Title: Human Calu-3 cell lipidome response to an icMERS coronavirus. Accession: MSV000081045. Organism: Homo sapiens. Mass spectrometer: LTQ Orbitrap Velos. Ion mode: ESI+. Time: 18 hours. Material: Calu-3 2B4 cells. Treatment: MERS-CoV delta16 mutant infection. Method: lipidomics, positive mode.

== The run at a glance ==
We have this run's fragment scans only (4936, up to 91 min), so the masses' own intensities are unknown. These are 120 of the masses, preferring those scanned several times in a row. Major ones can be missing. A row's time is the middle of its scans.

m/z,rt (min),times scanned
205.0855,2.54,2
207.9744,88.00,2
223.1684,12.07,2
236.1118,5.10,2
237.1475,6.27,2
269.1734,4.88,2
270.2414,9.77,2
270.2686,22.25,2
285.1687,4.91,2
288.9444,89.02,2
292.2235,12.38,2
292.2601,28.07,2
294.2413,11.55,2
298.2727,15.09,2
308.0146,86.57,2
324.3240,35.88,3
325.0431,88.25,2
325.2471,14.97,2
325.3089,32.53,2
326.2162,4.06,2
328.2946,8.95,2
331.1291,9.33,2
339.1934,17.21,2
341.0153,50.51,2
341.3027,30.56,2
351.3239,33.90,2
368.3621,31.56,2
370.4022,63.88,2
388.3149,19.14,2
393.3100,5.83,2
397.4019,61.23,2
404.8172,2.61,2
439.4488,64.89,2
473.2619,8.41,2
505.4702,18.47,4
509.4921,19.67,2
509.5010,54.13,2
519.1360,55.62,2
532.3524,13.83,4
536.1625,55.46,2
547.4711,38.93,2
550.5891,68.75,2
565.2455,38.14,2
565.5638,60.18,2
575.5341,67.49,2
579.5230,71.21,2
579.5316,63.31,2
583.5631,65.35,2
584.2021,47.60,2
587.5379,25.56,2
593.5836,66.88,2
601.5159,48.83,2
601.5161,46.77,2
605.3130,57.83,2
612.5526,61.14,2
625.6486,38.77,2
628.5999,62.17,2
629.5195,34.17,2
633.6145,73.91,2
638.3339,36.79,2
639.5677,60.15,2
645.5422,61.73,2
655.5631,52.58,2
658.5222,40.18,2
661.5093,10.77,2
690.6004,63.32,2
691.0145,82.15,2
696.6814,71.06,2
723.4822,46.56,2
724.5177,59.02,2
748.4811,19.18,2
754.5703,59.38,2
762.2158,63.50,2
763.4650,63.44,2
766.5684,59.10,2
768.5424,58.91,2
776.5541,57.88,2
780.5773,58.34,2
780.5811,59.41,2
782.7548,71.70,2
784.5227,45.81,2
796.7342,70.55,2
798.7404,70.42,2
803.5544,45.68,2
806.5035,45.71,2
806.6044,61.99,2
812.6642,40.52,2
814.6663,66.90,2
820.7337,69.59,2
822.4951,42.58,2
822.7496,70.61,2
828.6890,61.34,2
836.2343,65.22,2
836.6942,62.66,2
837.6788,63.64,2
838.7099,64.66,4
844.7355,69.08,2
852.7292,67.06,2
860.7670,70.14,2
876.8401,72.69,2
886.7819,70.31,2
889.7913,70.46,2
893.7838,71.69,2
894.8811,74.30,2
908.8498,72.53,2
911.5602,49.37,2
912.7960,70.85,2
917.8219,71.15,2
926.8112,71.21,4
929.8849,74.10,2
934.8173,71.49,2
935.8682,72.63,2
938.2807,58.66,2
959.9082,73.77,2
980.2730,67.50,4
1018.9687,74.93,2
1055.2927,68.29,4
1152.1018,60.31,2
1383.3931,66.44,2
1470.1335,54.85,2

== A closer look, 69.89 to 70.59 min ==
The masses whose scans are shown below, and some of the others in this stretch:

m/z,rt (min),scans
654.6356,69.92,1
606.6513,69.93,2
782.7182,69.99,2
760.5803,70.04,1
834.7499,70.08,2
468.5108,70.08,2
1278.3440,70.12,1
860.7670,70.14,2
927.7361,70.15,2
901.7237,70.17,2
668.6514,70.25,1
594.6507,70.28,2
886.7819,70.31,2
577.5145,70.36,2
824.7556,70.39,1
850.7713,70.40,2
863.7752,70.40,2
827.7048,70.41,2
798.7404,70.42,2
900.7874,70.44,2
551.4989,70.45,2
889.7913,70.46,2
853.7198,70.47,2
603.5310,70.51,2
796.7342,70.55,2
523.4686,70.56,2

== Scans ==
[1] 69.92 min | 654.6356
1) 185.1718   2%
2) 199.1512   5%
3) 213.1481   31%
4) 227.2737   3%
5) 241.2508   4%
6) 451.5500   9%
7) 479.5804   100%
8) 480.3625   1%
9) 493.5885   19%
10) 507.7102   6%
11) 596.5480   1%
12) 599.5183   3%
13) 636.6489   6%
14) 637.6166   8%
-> Best ion formula, uncertain: C41H84NO4+.

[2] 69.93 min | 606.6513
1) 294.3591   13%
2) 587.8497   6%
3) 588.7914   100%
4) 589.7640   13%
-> Likely inorganic or metal-containing ion. This scan alone may not settle the call. Estimated probability 0.78.

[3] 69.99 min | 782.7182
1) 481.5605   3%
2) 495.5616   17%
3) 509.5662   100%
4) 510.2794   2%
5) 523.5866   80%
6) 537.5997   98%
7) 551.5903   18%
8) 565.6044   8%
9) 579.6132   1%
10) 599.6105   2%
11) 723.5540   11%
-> The ion is C48H96NO6+. This scan alone may not settle the call.

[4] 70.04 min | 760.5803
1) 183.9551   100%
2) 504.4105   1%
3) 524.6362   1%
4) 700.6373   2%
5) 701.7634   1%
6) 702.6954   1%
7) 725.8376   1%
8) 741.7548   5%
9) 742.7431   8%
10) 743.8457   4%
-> Best ion formula, uncertain: C42H83NO8P+. Estimated probability 0.86. Class: Glycerophospholipids.

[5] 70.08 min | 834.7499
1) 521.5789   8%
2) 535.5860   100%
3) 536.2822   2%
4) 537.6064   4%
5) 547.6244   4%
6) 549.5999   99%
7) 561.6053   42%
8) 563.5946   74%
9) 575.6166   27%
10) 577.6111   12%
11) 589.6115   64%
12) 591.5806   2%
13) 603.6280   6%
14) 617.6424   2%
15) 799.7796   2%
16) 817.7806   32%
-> Best ion formula, uncertain: C52H100NO6+. This scan alone may not settle the call.

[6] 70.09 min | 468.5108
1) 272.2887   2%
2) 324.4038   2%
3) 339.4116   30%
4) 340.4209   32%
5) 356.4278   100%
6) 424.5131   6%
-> The ion is C31H66NO+. This scan alone may not settle the call.

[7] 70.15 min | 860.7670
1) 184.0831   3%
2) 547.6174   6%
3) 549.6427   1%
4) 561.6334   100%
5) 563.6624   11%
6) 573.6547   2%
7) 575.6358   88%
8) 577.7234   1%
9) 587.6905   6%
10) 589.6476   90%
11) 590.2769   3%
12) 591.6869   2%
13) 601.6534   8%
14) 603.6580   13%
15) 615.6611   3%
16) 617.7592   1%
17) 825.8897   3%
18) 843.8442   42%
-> Best ion formula, uncertain: C54H102NO6+. Estimated probability 0.56.
Peak assignments:
547.6174 C39H79+
561.6334 C40H81+

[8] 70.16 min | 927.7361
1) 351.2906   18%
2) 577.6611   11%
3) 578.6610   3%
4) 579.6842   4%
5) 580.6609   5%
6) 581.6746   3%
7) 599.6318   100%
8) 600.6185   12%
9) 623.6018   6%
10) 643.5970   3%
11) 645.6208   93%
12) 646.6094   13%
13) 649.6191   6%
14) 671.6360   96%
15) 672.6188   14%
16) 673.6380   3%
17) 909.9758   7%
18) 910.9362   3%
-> The ion is C59H100NaO6+. This scan alone may not settle the call.

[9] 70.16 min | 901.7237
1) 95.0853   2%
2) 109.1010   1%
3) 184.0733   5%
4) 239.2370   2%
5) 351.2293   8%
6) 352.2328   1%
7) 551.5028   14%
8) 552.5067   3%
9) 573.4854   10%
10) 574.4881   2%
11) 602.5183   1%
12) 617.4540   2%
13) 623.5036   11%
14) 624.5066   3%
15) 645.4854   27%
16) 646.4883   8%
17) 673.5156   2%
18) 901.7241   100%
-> Best ion formula, uncertain: C57H98NaO6+.
Peak assignments:
95.0853 C7H11+
109.1010 C8H13+
239.2370 C16H31O+
351.2293 C22H32NaO2+
617.4540 C39H62NaO4+
623.5036 C41H67O4+
645.4854 C41H66NaO4+
673.5156 C43H70NaO4+
901.7241 C57H98NaO6+ (precursor)

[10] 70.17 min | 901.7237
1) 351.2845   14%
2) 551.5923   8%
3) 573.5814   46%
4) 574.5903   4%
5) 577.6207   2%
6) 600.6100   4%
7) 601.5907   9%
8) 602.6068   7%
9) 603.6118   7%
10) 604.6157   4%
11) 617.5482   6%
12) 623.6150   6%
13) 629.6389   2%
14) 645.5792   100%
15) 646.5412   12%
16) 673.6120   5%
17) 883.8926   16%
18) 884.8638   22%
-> Best ion formula, uncertain: C57H98NaO6+. This scan alone may not settle the call.

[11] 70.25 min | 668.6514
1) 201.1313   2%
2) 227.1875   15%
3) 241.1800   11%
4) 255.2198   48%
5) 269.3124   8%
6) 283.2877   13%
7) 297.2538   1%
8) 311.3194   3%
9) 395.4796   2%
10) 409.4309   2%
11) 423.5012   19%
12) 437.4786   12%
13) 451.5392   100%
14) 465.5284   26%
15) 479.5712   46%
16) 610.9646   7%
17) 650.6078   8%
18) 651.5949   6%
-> Best ion formula, uncertain: C42H86NO4+.

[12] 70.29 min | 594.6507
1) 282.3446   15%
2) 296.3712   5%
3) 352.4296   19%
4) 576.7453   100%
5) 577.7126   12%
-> Likely inorganic or metal-containing ion. This scan alone may not settle the call. Estimated probability 0.78.

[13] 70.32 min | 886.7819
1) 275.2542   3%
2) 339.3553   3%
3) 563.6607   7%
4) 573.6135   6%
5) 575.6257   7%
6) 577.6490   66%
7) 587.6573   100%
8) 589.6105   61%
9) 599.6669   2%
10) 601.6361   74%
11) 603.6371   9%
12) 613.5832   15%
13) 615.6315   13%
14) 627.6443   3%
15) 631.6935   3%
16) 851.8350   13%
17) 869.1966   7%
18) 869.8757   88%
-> Best ion formula, uncertain: C56H104NO6+.

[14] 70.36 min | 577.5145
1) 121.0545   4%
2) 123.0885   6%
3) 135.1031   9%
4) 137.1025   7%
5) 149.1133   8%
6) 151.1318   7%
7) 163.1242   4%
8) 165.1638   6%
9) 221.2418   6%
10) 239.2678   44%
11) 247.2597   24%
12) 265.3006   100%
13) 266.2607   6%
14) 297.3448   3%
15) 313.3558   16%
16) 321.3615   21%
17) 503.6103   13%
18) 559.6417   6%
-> The ion is C37H69O4+. This scan alone may not settle the call.

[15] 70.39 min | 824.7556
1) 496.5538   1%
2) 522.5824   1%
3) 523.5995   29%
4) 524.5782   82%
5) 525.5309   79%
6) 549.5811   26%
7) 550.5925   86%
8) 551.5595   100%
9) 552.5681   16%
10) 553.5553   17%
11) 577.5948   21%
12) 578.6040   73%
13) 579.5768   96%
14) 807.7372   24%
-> Best ion formula, uncertain: C51H100NO6+. The selected precursor is its M+2 isotope peak.

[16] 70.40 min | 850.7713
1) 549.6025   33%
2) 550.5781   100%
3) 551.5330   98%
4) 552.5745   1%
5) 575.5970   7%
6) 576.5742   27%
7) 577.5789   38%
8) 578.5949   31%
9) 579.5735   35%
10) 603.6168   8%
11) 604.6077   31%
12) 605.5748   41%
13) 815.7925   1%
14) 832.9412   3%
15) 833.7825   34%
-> Best ion formula, uncertain: C53H102NO6+. The selected precursor is its M+2 isotope peak.

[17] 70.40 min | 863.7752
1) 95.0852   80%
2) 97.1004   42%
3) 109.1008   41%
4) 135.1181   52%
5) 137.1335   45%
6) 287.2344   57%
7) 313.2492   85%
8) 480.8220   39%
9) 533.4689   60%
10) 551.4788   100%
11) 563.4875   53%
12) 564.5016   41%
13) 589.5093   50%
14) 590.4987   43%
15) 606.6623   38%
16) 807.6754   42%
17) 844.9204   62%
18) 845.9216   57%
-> Best ion formula, uncertain: C53H103N2O6+. Another ion of the same compound would help confirm this.

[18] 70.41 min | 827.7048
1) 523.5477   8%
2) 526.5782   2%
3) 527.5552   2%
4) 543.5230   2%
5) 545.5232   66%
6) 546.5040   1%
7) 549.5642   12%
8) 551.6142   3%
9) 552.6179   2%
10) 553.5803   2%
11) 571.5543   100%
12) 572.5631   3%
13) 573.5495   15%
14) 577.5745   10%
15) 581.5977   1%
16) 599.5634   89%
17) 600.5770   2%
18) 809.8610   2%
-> The ion is C51H96NaO6+. This scan alone may not settle the call.

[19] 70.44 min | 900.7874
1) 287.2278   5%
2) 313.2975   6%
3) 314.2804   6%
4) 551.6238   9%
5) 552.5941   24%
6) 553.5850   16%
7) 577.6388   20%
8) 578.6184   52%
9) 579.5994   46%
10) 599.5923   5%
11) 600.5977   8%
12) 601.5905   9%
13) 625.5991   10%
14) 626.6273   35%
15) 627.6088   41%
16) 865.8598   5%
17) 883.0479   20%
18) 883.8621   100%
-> Best ion formula, uncertain: C57H104NO6+. The selected precursor is its M+2 isotope peak.

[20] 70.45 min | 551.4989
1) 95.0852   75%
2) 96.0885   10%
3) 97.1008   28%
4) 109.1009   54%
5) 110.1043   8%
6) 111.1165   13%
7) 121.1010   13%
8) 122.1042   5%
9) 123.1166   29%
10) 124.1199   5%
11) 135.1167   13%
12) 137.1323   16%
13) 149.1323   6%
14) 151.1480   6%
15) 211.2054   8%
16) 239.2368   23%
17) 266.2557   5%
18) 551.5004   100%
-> Best ion formula, uncertain: C35H67O4+. This scan alone may not settle the call. Estimated probability 0.78.
Peak assignments:
95.0852 C7H11+
97.1008 C7H13+
109.1009 C8H13+
111.1165 C8H15+
121.1010 C9H13+
123.1166 C9H15+
135.1167 C10H15+
137.1323 C10H17+
149.1323 C11H17+
151.1480 C11H19+
211.2054 C14H27O+
239.2368 C16H31O+
551.5004 C35H67O4+ (precursor)

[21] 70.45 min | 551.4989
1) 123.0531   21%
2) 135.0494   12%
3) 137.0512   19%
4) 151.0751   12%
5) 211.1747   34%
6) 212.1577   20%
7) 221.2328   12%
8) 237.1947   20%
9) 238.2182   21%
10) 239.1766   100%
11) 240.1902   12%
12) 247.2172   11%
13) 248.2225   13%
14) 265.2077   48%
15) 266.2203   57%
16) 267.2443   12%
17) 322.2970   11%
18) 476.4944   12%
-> Best ion formula, uncertain: C35H67O4+. This scan alone may not settle the call.

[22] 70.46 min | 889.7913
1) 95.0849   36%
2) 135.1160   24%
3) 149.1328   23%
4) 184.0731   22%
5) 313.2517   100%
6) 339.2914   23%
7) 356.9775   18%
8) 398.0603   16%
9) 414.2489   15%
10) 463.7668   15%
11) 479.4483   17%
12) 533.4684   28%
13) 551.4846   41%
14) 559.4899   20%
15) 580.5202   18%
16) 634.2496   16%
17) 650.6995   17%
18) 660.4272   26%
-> Small ions: 149.1328 C11H17+, 135.1160 C10H15+, 95.0849 C7H11+.

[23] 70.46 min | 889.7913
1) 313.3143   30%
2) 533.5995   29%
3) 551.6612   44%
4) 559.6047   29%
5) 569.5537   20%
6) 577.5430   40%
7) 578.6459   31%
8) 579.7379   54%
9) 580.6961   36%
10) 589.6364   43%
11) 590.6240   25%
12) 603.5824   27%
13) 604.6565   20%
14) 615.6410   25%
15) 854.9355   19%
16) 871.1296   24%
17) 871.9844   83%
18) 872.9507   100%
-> Best ion formula, uncertain: C55H105N2O6+. Another ion of the same compound would help confirm this.

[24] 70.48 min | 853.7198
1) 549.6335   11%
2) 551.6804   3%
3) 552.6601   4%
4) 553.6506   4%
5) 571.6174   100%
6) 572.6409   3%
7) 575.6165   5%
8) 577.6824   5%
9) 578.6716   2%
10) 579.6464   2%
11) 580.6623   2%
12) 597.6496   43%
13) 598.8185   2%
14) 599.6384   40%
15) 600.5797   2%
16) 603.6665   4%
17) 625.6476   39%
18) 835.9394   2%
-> Best ion formula, uncertain: C53H98NaO6+.
Peak assignments:
549.6335 C39H81+
571.6174 C41H79+
625.6476 C41H85O3+

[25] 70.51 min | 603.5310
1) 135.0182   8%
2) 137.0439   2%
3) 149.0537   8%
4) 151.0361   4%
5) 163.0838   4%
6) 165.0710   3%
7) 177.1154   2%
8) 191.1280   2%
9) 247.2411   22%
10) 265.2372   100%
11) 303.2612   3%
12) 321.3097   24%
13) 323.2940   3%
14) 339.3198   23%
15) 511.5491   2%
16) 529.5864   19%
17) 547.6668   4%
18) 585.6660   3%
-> The ion is C39H71O4+. This scan alone may not settle the call. Some main peaks are unassigned, so the spectrum may be mixed.

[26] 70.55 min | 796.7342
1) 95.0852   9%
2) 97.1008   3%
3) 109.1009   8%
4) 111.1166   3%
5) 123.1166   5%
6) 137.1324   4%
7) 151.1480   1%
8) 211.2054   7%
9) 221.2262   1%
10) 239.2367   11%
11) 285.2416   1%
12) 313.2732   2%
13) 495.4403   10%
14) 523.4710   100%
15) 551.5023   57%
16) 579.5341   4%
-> triacylglycerol; TG 46:0; C49H94O6; [M+NH4]+.
Peak assignments:
95.0852 C7H11+
109.1009 C8H13+
123.1166 C9H15+
211.2054 C14H27O+
239.2367 C16H31O+
495.4403 C31H59O4+
523.4710 C33H63O4+
551.5023 C35H67O4+

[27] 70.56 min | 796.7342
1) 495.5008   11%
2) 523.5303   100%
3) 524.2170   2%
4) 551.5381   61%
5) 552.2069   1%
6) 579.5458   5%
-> Best ion formula, uncertain: C49H98NO6+. Estimated probability 0.83.
Peak assignments:
551.5381 C36H71O3+

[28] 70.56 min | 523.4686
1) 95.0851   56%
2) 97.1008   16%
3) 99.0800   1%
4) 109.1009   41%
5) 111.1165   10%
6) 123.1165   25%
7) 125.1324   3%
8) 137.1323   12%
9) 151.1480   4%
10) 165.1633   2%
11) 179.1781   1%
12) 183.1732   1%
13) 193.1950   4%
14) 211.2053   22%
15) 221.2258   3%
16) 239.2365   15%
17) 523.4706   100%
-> The ion is C33H63O4+. Estimated probability 0.96.
Peak assignments:
95.0851 C7H11+
97.1008 C7H13+
109.1009 C8H13+
111.1165 C8H15+
123.1165 C9H15+
125.1324 C9H17+
137.1323 C10H17+
151.1480 C11H19+
193.1950 C14H25+
211.2053 C14H27O+
221.2258 C16H29+
239.2365 C16H31O+
523.4706 C33H63O4+ (precursor)

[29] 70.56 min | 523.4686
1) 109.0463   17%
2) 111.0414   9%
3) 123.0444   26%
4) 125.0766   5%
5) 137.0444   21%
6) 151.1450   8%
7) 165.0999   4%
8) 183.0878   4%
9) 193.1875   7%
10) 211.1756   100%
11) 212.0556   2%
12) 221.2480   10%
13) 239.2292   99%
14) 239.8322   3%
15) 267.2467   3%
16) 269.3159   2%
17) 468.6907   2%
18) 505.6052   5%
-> The ion is C33H63O4+. This scan alone may not settle the call.

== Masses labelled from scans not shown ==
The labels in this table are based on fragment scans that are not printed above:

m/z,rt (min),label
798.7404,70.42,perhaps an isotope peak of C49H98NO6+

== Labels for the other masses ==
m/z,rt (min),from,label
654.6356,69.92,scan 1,tentatively C41H84NO4+
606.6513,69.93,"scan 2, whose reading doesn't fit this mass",unassigned
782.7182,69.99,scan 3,probably C48H96NO6+
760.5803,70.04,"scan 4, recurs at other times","tentatively C42H83NO8P+ (perhaps background, or a peak's tail)"
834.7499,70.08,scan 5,tentatively C52H100NO6+
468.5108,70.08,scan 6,probably C31H66NO+
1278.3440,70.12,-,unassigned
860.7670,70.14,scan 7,tentatively C54H102NO6+
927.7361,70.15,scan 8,probably C59H100NaO6+
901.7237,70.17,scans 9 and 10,tentatively C57H98NaO6+
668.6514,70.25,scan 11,tentatively C42H86NO4+
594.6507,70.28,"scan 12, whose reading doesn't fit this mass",unassigned
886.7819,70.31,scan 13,tentatively C56H104NO6+
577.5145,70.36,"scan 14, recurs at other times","probably C37H69O4+ (perhaps background, or a peak's tail)"
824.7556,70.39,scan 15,perhaps an isotope peak of C51H100NO6+
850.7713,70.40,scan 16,perhaps an isotope peak of C53H102NO6+
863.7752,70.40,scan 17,tentatively C53H103N2O6+
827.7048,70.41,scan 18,probably C51H96NaO6+
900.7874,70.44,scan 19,perhaps an isotope peak of C57H104NO6+
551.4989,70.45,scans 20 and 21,tentatively C35H67O4+
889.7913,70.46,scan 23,tentatively C55H105N2O6+
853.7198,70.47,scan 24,tentatively C53H98NaO6+
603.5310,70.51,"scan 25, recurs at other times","probably C39H71O4+ (the spectrum may be mixed) (perhaps background, or a peak's tail)"
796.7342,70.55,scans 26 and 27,"TG 46:0, C49H94O6 [M+NH4]+"
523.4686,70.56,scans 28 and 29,C33H63O4+